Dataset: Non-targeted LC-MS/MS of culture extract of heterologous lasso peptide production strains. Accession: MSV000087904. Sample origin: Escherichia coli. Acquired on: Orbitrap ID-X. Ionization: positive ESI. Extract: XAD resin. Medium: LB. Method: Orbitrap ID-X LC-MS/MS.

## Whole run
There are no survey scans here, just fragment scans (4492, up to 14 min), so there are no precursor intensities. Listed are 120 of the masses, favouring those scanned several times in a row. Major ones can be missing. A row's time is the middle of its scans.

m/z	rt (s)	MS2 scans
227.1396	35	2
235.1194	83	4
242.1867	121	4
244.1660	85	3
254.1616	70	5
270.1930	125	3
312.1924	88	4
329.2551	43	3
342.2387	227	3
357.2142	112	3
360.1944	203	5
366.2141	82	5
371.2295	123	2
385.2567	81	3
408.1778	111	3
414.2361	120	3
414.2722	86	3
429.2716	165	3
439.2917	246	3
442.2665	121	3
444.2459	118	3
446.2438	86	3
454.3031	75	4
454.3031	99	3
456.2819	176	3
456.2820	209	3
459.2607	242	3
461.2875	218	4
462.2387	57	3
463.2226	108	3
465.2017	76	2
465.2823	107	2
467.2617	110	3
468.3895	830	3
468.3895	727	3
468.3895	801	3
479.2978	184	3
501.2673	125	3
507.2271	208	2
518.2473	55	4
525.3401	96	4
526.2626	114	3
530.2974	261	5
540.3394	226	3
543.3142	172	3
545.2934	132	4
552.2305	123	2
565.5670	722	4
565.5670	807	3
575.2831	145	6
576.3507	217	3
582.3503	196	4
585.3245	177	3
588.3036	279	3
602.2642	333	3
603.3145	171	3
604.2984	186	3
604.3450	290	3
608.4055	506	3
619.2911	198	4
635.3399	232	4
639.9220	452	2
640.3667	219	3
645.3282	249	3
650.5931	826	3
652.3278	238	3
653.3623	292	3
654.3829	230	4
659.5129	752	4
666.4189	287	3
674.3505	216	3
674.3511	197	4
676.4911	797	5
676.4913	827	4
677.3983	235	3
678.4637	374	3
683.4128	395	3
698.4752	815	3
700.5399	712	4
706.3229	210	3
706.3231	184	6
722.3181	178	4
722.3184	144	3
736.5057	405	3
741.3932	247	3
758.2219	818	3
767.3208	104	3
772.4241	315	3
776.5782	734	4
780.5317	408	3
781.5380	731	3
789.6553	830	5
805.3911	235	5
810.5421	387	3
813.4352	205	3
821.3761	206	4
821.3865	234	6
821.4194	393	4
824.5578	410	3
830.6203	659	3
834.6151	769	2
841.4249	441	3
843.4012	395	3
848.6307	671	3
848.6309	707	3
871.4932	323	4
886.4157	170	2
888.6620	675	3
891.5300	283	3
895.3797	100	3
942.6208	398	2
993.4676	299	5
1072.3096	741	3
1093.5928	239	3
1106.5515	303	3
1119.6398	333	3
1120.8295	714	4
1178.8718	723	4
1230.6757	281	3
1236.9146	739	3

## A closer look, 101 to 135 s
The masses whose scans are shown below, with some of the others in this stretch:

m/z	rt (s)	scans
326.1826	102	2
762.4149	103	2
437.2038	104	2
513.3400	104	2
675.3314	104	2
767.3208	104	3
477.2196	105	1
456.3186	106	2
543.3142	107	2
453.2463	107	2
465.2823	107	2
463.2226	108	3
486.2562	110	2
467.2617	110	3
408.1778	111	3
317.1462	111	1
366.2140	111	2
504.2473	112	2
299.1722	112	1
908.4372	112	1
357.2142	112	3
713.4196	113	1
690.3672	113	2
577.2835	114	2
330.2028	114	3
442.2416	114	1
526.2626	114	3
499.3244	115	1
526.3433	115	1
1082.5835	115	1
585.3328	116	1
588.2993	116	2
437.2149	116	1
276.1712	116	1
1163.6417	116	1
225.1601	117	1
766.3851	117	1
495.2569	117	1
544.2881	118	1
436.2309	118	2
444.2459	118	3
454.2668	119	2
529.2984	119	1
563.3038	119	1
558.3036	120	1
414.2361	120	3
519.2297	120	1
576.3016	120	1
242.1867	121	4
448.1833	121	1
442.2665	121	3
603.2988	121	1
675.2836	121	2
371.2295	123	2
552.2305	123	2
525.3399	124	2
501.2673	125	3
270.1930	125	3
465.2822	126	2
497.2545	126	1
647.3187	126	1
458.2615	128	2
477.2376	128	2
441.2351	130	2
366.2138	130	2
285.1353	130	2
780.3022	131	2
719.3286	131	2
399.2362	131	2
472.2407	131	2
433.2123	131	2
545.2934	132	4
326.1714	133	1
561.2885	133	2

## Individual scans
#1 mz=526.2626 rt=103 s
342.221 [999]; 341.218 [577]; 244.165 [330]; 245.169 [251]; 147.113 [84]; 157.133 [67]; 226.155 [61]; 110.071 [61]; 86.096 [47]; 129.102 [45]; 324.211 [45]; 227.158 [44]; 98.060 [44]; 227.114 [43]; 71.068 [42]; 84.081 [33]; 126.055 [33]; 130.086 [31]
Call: Tentatively CC(C)CC(NC(=O)CNC(=O)C(N)CCC(=O)O)C(=O)NC(Cc1cnc[nH]1)C(=O)NC(C)C(=O)O or a related isomer (C22H35N7O8, [M+H]+). Estimated probability 0.51.
Ranked candidates for C22H35N7O8 [M+H]+:
- CC(C)CC(NC(=O)CNC(=O)C(N)CCC(=O)O)C(=O)NC(Cc1cnc[nH]1)C(=O)NC(C)C(=O)O (10%)
- not listed (90%)
Peak formulas, by exact mass:
- 86.096: C5H12N+
- 98.060: C5H8NO+
- 110.071: C5H8N3+
- 129.102: C6H13N2O+
- 147.113: C6H15N2O2+
- 157.133: C8H17N2O+
- 226.155: C11H20N3O2+
- 227.114: C9H15N4O3+
- 244.165: C11H22N3O3+

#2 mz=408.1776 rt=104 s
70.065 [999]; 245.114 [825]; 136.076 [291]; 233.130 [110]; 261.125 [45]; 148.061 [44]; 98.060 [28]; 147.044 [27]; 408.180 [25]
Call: Likely Tyr-Pro-Glu, NC(Cc1ccc(O)cc1)C(=O)N1CCCC1C(=O)NC(CCC(=O)O)C(=O)O or a close isomer (C19H25N3O7, [M+H]+). Estimated probability 0.77. Likely class: Polypeptides.
Peak formulas, by exact mass:
- 70.065: C4H8N+
- 136.076: C8H10NO+
- 148.061: C5H10NO4+
- 408.180: precursor

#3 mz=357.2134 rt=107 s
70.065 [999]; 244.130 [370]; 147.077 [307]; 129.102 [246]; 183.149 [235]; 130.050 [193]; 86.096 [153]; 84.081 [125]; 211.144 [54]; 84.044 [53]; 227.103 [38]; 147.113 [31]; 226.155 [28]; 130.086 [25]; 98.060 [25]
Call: C16H29N4O5+; most likely C16H28N4O5 as [M+H]+. No structure assigned. Estimated probability 1.00.
Ranked candidates for C16H28N4O5 [M+H]+:
- Leu-Pro-Gln, CC(C)CC(N)C(=O)N1CCCC1C(=O)NC(CCC(N)=O)C(=O)O (24%)
- Ile-Pro-Gln, CCC(C)C(N)C(=O)N1CCCC1C(=O)NC(CCC(N)=O)C(=O)O (15%)
- not listed (61%)
Peak formulas, by exact mass:
- 70.065: C4H8N+
- 84.044: C4H6NO+
- 84.081: C5H10N+
- 86.096: C5H12N+
- 129.102: C6H13N2O+
- 130.050: C5H8NO3+
- 147.077: C5H11N2O3+
- 183.149: C10H19N2O+
- 211.144: C11H19N2O2+
- 244.130: C10H18N3O4+

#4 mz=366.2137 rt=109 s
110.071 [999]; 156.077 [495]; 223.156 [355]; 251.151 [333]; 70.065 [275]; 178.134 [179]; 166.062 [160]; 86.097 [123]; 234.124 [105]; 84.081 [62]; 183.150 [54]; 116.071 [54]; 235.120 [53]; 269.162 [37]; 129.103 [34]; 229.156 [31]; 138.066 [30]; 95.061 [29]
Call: Tentatively CC(C)CC(N)C(=O)NC(Cc1cnc[nH]1)C(=O)N1CCCC1C(=O)O or a related isomer (C17H27N5O4, [M+H]+). Estimated probability 0.52.
Ranked candidates for C17H27N5O4 [M+H]+:
- CC(C)CC(N)C(=O)NC(Cc1cnc[nH]1)C(=O)N1CCCC1C(=O)O (4%)
- CC(C)CC(NC(=O)C(N)Cc1cnc[nH]1)C(=O)N1CCCC1C(=O)O (4%)
- CCC(C)C(NC(=O)C(N)Cc1cnc[nH]1)C(=O)N1CCCC1C(=O)O (4%)
- not listed (88%)
Peak formulas, by exact mass:
- 70.065: C4H8N+
- 84.081: C5H10N+
- 86.097: C5H12N+
- 110.071: C5H8N3+
- 116.071: C5H10NO2+
- 156.077: C6H10N3O2+
- 166.062: C7H8N3O2+
- 178.134: C10H16N3+
- 183.150: C10H19N2O+
- 223.156: C11H19N4O+
- 234.124: C12H16N3O2+
- 235.120: C11H15N4O2+
- 251.151: C12H19N4O2+

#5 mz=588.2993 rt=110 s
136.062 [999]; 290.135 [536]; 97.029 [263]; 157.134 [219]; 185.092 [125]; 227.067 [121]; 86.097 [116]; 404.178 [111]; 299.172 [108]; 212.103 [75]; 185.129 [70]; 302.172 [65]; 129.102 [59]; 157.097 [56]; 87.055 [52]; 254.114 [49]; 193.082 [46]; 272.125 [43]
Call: C24H42N7O10+; most likely C24H41N7O10 as [M+H]+. No structure assigned. This scan alone may not settle the call. Estimated probability 0.82.
Peak formulas, by exact mass:
- 86.097: C5H12N+
- 87.055: C3H7N2O+
- 97.029: C5H5O2+
- 129.102: C6H13N2O+
- 136.062: C5H6N5+
- 157.097: C7H13N2O2+
- 157.134: C8H17N2O+
- 185.092: C8H13N2O3+
- 185.129: C9H17N2O2+
- 193.082: C6H13N2O5+
- 212.103: C9H14N3O3+
- 299.172: C13H23N4O4+
- 404.178: C15H26N5O8+

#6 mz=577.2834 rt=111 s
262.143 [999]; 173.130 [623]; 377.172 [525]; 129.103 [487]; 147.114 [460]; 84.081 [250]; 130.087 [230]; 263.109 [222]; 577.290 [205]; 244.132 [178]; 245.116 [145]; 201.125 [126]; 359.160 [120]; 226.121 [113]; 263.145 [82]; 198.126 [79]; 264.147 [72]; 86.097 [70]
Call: C23H41N6O11+; most likely C23H40N6O11 as [M+H]+. No structure assigned.

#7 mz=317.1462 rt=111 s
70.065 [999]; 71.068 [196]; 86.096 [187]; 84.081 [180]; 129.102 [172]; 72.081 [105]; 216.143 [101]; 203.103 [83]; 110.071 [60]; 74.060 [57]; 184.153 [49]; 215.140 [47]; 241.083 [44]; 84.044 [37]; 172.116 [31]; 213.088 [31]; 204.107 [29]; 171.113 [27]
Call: By mass alone: 129.102 C6H13N2O+, 110.071 C5H8N3+, 86.096 C5H12N+, 84.081 C5H10N+, 74.060 C3H8NO+, 72.081 C4H10N+, 70.065 C4H8N+. Possible markers: 86.096 (leucine or isoleucine immonium), 84.081 (lysine or pipecolate immonium), 70.065 (proline immonium). Candidate ion formulas, none certain: C12H21N4O6+ 0.26. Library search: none.

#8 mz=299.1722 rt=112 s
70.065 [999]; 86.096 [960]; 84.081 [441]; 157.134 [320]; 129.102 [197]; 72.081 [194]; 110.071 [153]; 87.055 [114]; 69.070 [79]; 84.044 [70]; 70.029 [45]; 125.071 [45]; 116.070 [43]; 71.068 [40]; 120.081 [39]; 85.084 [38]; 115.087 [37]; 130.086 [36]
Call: Ion formula probably C13H23N4O4+. Another ion of the same compound would help confirm this. Estimated probability 0.69.
Peak formulas, by exact mass:
- 69.070: C5H9+
- 70.029: C3H4NO+
- 70.065: C4H8N+
- 72.081: C4H10N+
- 84.044: C4H6NO+
- 84.081: C5H10N+
- 86.096: C5H12N+
- 87.055: C3H7N2O+
- 110.071: C5H8N3+
- 116.070: C5H10NO2+
- 125.071: C6H9N2O+
- 129.102: C6H13N2O+
- 157.134: C8H17N2O+

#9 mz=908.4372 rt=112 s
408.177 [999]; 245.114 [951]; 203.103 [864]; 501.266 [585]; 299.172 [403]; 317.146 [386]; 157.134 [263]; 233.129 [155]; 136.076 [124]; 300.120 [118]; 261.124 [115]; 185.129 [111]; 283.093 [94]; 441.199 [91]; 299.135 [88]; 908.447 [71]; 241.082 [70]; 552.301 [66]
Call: By mass alone: 157.134 C8H17N2O+, 136.076 C8H10NO+. No confident formula. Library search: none.

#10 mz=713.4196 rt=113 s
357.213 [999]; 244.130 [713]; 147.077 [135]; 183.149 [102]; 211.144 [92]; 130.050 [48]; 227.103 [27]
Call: Appears at about the same time as scan 3, and together they fit one molecule, C16H28N4O5, as [M+H]+ there and [2M+H]+ here. The ion is then C32H57N8O10+.
Peak formulas, by exact mass:
- 130.050: C5H8NO3+
- 147.077: C5H11N2O3+
- 183.149: C10H19N2O+
- 211.144: C11H19N2O2+

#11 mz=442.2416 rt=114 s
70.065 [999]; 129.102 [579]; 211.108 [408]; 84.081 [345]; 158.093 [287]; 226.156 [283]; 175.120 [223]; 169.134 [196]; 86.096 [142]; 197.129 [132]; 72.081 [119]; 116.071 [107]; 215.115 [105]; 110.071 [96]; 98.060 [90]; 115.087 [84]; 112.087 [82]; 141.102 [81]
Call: C18H32N7O6+; most likely C18H31N7O6 as [M+H]+. No structure assigned. This scan alone may not settle the call. Estimated probability 0.85.
Peak formulas, by exact mass:
- 70.065: C4H8N+
- 72.081: C4H10N+
- 84.081: C5H10N+
- 86.096: C5H12N+
- 98.060: C5H8NO+
- 110.071: C5H8N3+
- 112.087: C5H10N3+
- 115.087: C5H11N2O+
- 116.071: C5H10NO2+
- 129.102: C6H13N2O+
- 141.102: C7H13N2O+
- 158.093: C6H12N3O2+
- 169.134: C9H17N2O+
- 175.120: C6H15N4O2+
- 197.129: C10H17N2O2+
- 211.108: C10H15N2O3+
- 215.115: C8H15N4O3+

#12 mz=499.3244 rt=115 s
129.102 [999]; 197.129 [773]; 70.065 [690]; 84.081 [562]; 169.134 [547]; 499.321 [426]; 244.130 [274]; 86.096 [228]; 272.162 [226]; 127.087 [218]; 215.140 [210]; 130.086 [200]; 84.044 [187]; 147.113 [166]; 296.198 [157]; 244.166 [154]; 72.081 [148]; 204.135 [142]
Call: Ion formula probably C23H43N6O6+. Estimated probability 0.57.
Peak formulas, by exact mass:
- 70.065: C4H8N+
- 72.081: C4H10N+
- 84.044: C4H6NO+
- 84.081: C5H10N+
- 86.096: C5H12N+
- 127.087: C6H11N2O+
- 129.102: C6H13N2O+
- 130.086: C6H12NO2+
- 147.113: C6H15N2O2+
- 169.134: C9H17N2O+
- 197.129: C10H17N2O2+
- 204.135: C8H18N3O3+
- 215.140: C10H19N2O3+
- 244.166: C11H22N3O3+
- 296.198: C17H28O4+•
- 499.321: precursor

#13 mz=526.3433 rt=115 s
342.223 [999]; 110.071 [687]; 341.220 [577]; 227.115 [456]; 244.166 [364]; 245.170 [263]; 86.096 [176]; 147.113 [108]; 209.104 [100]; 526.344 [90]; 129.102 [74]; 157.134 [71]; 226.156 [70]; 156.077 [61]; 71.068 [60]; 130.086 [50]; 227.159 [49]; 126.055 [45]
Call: C25H45N6O6+; most likely C25H44N6O6 as [M+H]+. No structure assigned. Estimated probability 0.90. Likely class: Polypeptides. What was isolated is the M+1 isotope of that ion.

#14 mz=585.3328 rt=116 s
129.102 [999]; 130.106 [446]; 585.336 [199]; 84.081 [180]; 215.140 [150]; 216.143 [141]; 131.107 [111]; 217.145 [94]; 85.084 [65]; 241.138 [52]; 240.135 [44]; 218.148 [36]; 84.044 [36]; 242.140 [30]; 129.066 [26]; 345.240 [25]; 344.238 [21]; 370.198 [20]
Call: By mass alone: 129.102 C6H13N2O+, 84.081 C5H10N+. Possible markers: 84.081 (lysine or pipecolate immonium). No confident formula. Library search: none.

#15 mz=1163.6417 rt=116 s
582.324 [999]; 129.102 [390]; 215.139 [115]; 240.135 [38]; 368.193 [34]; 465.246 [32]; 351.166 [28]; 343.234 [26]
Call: Ion formula probably C52H87N14O16+. Another ion of the same compound would help confirm this. Much of the strong signal is not assigned to this ion.

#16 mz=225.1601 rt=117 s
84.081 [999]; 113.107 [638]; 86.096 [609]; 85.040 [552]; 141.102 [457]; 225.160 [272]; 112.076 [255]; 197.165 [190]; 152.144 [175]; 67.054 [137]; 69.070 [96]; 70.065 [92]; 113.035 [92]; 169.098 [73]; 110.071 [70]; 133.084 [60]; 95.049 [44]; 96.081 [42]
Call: C12H21N2O2+; most likely C12H20N2O2 as [M+H]+. No structure assigned. Estimated probability 0.80.
Peak formulas, by exact mass:
- 67.054: C5H7+
- 69.070: C5H9+
- 70.065: C4H8N+
- 84.081: C5H10N+
- 85.040: C3H5N2O+
- 86.096: C5H12N+
- 95.049: C6H7O+
- 96.081: C6H10N+
- 112.076: C6H10NO+
- 113.035: C4H5N2O2+
- 113.107: C6H13N2+
- 141.102: C7H13N2O+
- 152.144: C10H18N+
- 169.098: C8H13N2O2+
- 197.165: C11H21N2O+
- 225.160: precursor

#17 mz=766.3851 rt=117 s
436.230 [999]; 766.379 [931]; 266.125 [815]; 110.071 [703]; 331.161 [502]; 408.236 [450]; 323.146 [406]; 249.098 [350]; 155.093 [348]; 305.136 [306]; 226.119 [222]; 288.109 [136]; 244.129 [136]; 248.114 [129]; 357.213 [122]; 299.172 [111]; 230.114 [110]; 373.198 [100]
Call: By mass alone: 155.093 C6H11N4O+, 110.071 C5H8N3+. Possible markers: 110.071 (histidine immonium). No confident formula. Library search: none.

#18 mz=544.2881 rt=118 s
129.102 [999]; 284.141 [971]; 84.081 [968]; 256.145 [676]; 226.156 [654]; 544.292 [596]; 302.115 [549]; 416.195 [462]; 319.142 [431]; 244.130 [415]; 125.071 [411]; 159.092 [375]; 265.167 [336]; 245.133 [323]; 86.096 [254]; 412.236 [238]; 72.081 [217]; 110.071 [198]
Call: By mass alone: 159.092 C10H11N2+, 129.102 C6H13N2O+, 125.071 C6H9N2O+, 110.071 C5H8N3+, 86.096 C5H12N+, 84.081 C5H10N+, 72.081 C4H10N+. Possible markers: 159.092 (tryptophan immonium), 110.071 (histidine immonium), 86.096 (leucine or isoleucine immonium). Candidate ion formulas, none certain: C25H42N3O10+ 0.14. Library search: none.

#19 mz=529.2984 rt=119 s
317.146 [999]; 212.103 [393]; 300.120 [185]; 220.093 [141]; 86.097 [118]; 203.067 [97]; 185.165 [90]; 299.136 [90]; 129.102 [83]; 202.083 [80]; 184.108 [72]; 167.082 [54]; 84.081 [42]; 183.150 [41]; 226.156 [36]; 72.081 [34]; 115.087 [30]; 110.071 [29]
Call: Tentatively CCC(C)C(N)C(=O)NC(C(=O)N1CCCC1C(=O)NC(CC(N)=O)C(=O)NC(CO)C(=O)O)C(C)C or a related isomer (C23H40N6O8, [M+H]+). Estimated probability 0.51. Likely class: Polypeptides.
Peak formulas, by exact mass:
- 84.081: C5H10N+
- 86.097: C5H12N+
- 129.102: C6H13N2O+
- 167.082: C8H11N2O2+
- 183.150: C10H19N2O+
- 184.108: C8H14N3O2+
- 185.165: C10H21N2O+
- 202.083: C7H12N3O4+
- 212.103: C9H14N3O3+
- 220.093: C7H14N3O5+
- 299.136: C12H19N4O5+
- 300.120: C12H18N3O6+
- 317.146: C12H21N4O6+

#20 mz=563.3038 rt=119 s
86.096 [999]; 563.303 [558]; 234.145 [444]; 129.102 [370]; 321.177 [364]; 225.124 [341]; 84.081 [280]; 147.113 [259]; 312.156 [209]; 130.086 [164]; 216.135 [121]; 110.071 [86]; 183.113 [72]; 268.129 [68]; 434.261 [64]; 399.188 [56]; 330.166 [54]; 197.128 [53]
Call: By mass alone: 147.113 C6H15N2O2+, 130.086 C6H12NO2+, 129.102 C6H13N2O+, 110.071 C5H8N3+, 86.096 C5H12N+, 84.081 C5H10N+. Possible markers: 86.096 (leucine or isoleucine immonium), 84.081 (lysine or pipecolate immonium). Candidate ion formulas, none certain: C23H43N6O10+ 0.14. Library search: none.

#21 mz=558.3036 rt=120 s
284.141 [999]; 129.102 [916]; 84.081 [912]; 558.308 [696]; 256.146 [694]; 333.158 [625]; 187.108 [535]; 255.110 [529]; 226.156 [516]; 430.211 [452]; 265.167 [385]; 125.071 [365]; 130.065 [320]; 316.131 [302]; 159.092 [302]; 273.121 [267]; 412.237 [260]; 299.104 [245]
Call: By mass alone: 159.092 C10H11N2+, 130.065 C9H8N+, 129.102 C6H13N2O+, 125.071 C6H9N2O+, 84.081 C5H10N+. Possible markers: 159.092 (tryptophan immonium), 130.065 (indole methylene), 84.081 (lysine or pipecolate immonium). Candidate ion formulas, none certain: C26H44N3O10+ 0.13. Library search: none.

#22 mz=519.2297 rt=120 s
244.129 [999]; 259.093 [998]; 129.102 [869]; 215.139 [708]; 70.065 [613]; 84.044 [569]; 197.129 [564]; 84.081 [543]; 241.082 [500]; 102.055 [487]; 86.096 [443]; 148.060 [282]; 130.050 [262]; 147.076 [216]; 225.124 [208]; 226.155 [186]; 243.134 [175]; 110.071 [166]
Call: By mass alone: 148.060 C5H10NO4+, 147.076 C5H11N2O3+, 130.050 C5H8NO3+, 129.102 C6H13N2O+, 110.071 C5H8N3+, 102.055 C4H8NO2+, 86.096 C5H12N+, 84.081 C5H10N+, 84.044 C4H6NO+, 70.065 C4H8N+. Possible markers: 110.071 (histidine immonium), 86.096 (leucine or isoleucine immonium), 84.081 (lysine or pipecolate immonium). Candidate ion formulas, none certain: C21H35N4O11+ 0.13. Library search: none.

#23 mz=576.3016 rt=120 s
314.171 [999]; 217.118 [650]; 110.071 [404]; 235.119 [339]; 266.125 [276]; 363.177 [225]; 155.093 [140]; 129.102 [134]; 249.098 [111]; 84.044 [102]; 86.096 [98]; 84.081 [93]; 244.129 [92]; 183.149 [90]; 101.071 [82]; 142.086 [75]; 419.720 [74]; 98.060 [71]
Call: Ion formula probably C26H43N5NaO8+. Another ion of the same compound would help confirm this. Estimated probability 0.52.
Peak formulas, by exact mass:
- 84.044: C4H6NO+
- 84.081: C5H10N+
- 86.096: C5H12N+
- 98.060: C5H8NO+
- 101.071: C4H9N2O+
- 110.071: C5H8N3+
- 129.102: C6H13N2O+
- 142.086: C7H12NO2+
- 155.093: C6H11N4O+
- 183.149: C10H19N2O+
- 217.118: C9H17N2O4+
- 235.119: C11H15N4O2+
- 244.129: C10H18N3O4+
- 266.125: C11H16N5O3+
- 314.171: C14H24N3O5+

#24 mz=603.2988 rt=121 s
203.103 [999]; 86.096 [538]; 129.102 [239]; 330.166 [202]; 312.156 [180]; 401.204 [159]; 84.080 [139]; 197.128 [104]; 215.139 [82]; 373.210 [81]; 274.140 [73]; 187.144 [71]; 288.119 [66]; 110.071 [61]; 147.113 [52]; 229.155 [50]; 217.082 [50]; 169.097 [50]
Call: By mass alone: 147.113 C6H15N2O2+, 129.102 C6H13N2O+, 110.071 C5H8N3+, 86.096 C5H12N+, 84.080 C5H10N+. Possible markers: 86.096 (leucine or isoleucine immonium). Candidate ion formulas, none certain: C25H43N6O11+ 0.18. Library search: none.

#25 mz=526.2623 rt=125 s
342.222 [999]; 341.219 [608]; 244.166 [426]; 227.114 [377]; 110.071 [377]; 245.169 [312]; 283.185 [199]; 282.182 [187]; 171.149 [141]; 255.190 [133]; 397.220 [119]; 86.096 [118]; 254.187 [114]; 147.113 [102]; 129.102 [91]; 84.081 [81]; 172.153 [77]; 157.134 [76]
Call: Tentatively CC(C)CC(NC(=O)CNC(=O)C(N)CCC(=O)O)C(=O)NC(Cc1cnc[nH]1)C(=O)NC(C)C(=O)O or a related isomer (C22H35N7O8, [M+H]+). Estimated probability 0.51.
Ranked candidates for C22H35N7O8 [M+H]+:
- CC(C)CC(NC(=O)CNC(=O)C(N)CCC(=O)O)C(=O)NC(Cc1cnc[nH]1)C(=O)NC(C)C(=O)O (10%)
- not listed (90%)
Peak formulas, by exact mass:
- 84.081: C5H10N+
- 86.096: C5H12N+
- 110.071: C5H8N3+
- 129.102: C6H13N2O+
- 147.113: C6H15N2O2+
- 157.134: C8H17N2O+
- 171.149: C9H19N2O+
- 227.114: C9H15N4O3+
- 244.166: C11H22N3O3+
- 254.187: C13H24N3O2+
- 282.182: C14H24N3O3+
- 341.219: C16H29N4O4+
- 397.220: C17H29N6O5+

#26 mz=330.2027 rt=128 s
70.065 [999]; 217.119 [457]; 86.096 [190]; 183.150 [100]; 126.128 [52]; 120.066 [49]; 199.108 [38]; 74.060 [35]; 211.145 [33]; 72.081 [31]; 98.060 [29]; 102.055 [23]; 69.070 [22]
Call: Tentatively Ile-Pro-Thr, CCC(C)C(N)C(=O)N1CCCC1C(=O)NC(C(=O)O)C(C)O or a related isomer (C15H27N3O5, [M+H]+). Estimated probability 0.61.
Peak formulas, by exact mass:
- 70.065: C4H8N+
- 86.096: C5H12N+
- 120.066: C4H10NO3+
- 126.128: C8H16N+
- 183.150: C10H19N2O+
- 217.119: C9H17N2O4+

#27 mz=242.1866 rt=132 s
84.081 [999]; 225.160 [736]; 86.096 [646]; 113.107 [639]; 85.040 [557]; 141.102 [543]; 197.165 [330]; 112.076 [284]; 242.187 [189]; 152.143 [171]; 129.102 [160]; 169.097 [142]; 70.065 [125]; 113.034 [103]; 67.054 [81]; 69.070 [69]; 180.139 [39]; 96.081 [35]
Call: This mass peaks at the same time as that of scan 16, and together they fit one molecule, C12H20N2O2, as [M+H]+ there and [M+NH4]+ here. The ion is then C12H24N3O2+.
Ranked candidates for C12H23N3O2 [M+H]+:
- 3-(4-aminobutyl)-6-(2-methylpropyl)piperazine-2,5-dione, CC(C)CC1NC(=O)C(CCCCN)NC1=O (40%)
- 3-(4-aminobutyl)-6-[(2S)-butan-2-yl]piperazine-2,5-dione, CCC(C)C1NC(=O)C(CCCCN)NC1=O (in silico) (10%)
- not listed (50%)
Peak formulas, by exact mass:
- 67.054: C5H7+
- 69.070: C5H9+
- 70.065: C4H8N+
- 84.081: C5H10N+
- 85.040: C3H5N2O+
- 86.096: C5H12N+
- 112.076: C6H10NO+
- 113.034: C4H5N2O2+
- 113.107: C6H13N2+
- 129.102: C6H13N2O+
- 141.102: C7H13N2O+
- 152.143: C10H18N+
- 169.097: C8H13N2O2+
- 197.165: C11H21N2O+
- 225.160: C12H21N2O2+
- 242.187: precursor

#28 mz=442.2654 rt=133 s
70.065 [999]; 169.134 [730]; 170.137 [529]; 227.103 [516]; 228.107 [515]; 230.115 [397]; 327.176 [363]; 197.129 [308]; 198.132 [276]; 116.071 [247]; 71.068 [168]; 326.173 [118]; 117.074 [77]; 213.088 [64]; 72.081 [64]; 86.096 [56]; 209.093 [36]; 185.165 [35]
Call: C20H36N5O6+; most likely C20H35N5O6 as [M+H]+. No structure assigned. Estimated probability 0.93.
Peak formulas, by exact mass:
- 70.065: C4H8N+
- 72.081: C4H10N+
- 86.096: C5H12N+
- 116.071: C5H10NO2+
- 169.134: C9H17N2O+
- 197.129: C10H17N2O2+
- 213.088: C9H13N2O4+
- 227.103: C10H15N2O4+

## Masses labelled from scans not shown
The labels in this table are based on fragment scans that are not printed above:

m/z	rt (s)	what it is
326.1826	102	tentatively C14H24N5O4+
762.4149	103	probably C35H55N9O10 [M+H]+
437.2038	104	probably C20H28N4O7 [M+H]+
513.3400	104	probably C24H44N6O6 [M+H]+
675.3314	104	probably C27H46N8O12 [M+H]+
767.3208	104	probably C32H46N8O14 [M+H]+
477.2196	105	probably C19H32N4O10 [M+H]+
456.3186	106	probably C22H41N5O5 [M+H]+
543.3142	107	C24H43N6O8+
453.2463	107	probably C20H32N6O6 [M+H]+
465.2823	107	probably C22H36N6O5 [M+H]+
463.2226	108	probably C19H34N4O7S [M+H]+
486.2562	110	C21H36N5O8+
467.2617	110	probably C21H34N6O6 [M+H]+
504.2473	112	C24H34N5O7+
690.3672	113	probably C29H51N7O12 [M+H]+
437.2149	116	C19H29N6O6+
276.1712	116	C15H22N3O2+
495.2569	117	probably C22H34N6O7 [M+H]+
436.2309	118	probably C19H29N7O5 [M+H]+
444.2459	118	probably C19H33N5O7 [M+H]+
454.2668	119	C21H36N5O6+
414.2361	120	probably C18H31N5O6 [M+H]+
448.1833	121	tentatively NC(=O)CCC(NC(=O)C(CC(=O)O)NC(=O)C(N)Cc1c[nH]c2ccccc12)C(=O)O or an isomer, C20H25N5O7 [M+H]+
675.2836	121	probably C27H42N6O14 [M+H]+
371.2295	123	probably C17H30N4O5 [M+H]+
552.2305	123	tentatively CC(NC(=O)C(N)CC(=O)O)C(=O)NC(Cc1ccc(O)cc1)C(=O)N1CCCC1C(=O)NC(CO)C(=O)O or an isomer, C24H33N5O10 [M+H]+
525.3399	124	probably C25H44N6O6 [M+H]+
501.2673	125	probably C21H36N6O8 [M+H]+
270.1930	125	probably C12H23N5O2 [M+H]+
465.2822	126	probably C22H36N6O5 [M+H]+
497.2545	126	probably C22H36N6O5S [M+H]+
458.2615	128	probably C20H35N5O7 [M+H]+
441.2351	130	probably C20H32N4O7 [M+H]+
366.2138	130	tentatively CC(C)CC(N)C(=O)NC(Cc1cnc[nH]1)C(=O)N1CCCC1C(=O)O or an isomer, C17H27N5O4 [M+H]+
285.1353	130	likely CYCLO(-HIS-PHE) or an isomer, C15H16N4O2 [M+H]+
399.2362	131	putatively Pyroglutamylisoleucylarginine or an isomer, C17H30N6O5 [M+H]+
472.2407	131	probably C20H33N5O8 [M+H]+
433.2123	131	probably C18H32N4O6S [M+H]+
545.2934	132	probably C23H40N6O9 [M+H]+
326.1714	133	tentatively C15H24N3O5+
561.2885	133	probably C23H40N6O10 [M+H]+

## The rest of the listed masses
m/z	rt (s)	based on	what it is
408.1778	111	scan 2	likely Tyr-Pro-Glu or an isomer, C19H25N3O7 [M+H]+
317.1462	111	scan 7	unassigned
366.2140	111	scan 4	tentatively CC(C)CC(N)C(=O)NC(Cc1cnc[nH]1)C(=O)N1CCCC1C(=O)O or an isomer, C17H27N5O4 [M+H]+
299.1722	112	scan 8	tentatively C13H23N4O4+
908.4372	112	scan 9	unassigned
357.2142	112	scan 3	probably C16H28N4O5 [M+H]+
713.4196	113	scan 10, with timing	probably [2M+H]+ of the molecule that gives 357.2142 (C16H28N4O5)
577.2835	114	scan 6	probably C23H40N6O11 [M+H]+
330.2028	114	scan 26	tentatively Ile-Pro-Thr or an isomer, C15H27N3O5 [M+H]+
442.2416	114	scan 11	probably C18H31N7O6 [M+H]+
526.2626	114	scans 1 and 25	tentatively CC(C)CC(NC(=O)CNC(=O)C(N)CCC(=O)O)C(=O)NC(Cc1cnc[nH]1)C(=O)NC(C)C(=O)O or an isomer, C22H35N7O8 [M+H]+
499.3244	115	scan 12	tentatively C23H43N6O6+
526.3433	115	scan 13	perhaps an isotope peak of C25H45N6O6+
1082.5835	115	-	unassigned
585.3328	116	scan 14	unassigned
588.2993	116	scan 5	probably C24H41N7O10 [M+H]+
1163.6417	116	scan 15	tentatively C52H87N14O16+ (the spectrum may be mixed)
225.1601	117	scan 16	probably C12H20N2O2 [M+H]+
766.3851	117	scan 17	unassigned
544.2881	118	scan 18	unassigned
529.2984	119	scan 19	tentatively CCC(C)C(N)C(=O)NC(C(=O)N1CCCC1C(=O)NC(CC(N)=O)C(=O)NC(CO)C(=O)O)C(C)C or an isomer, C23H40N6O8 [M+H]+
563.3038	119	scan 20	unassigned
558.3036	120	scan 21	unassigned
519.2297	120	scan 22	unassigned
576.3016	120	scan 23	tentatively C26H43N5NaO8+
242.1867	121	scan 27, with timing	probably [M+NH4]+ of the molecule that gives 225.1601 (C12H20N2O2)
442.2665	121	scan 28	probably C20H35N5O6 [M+H]+
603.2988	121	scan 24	unassigned
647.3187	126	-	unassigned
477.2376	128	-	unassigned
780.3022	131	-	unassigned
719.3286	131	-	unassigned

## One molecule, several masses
- At 112 s, 2 masses probably come from one molecule, C16H28N4O5: 357.2142 [M+H]+ and 713.4196 [2M+H]+.
- At 117 s, 2 masses probably come from one molecule, C12H20N2O2: 225.1601 [M+H]+ and 242.1867 [M+NH4]+.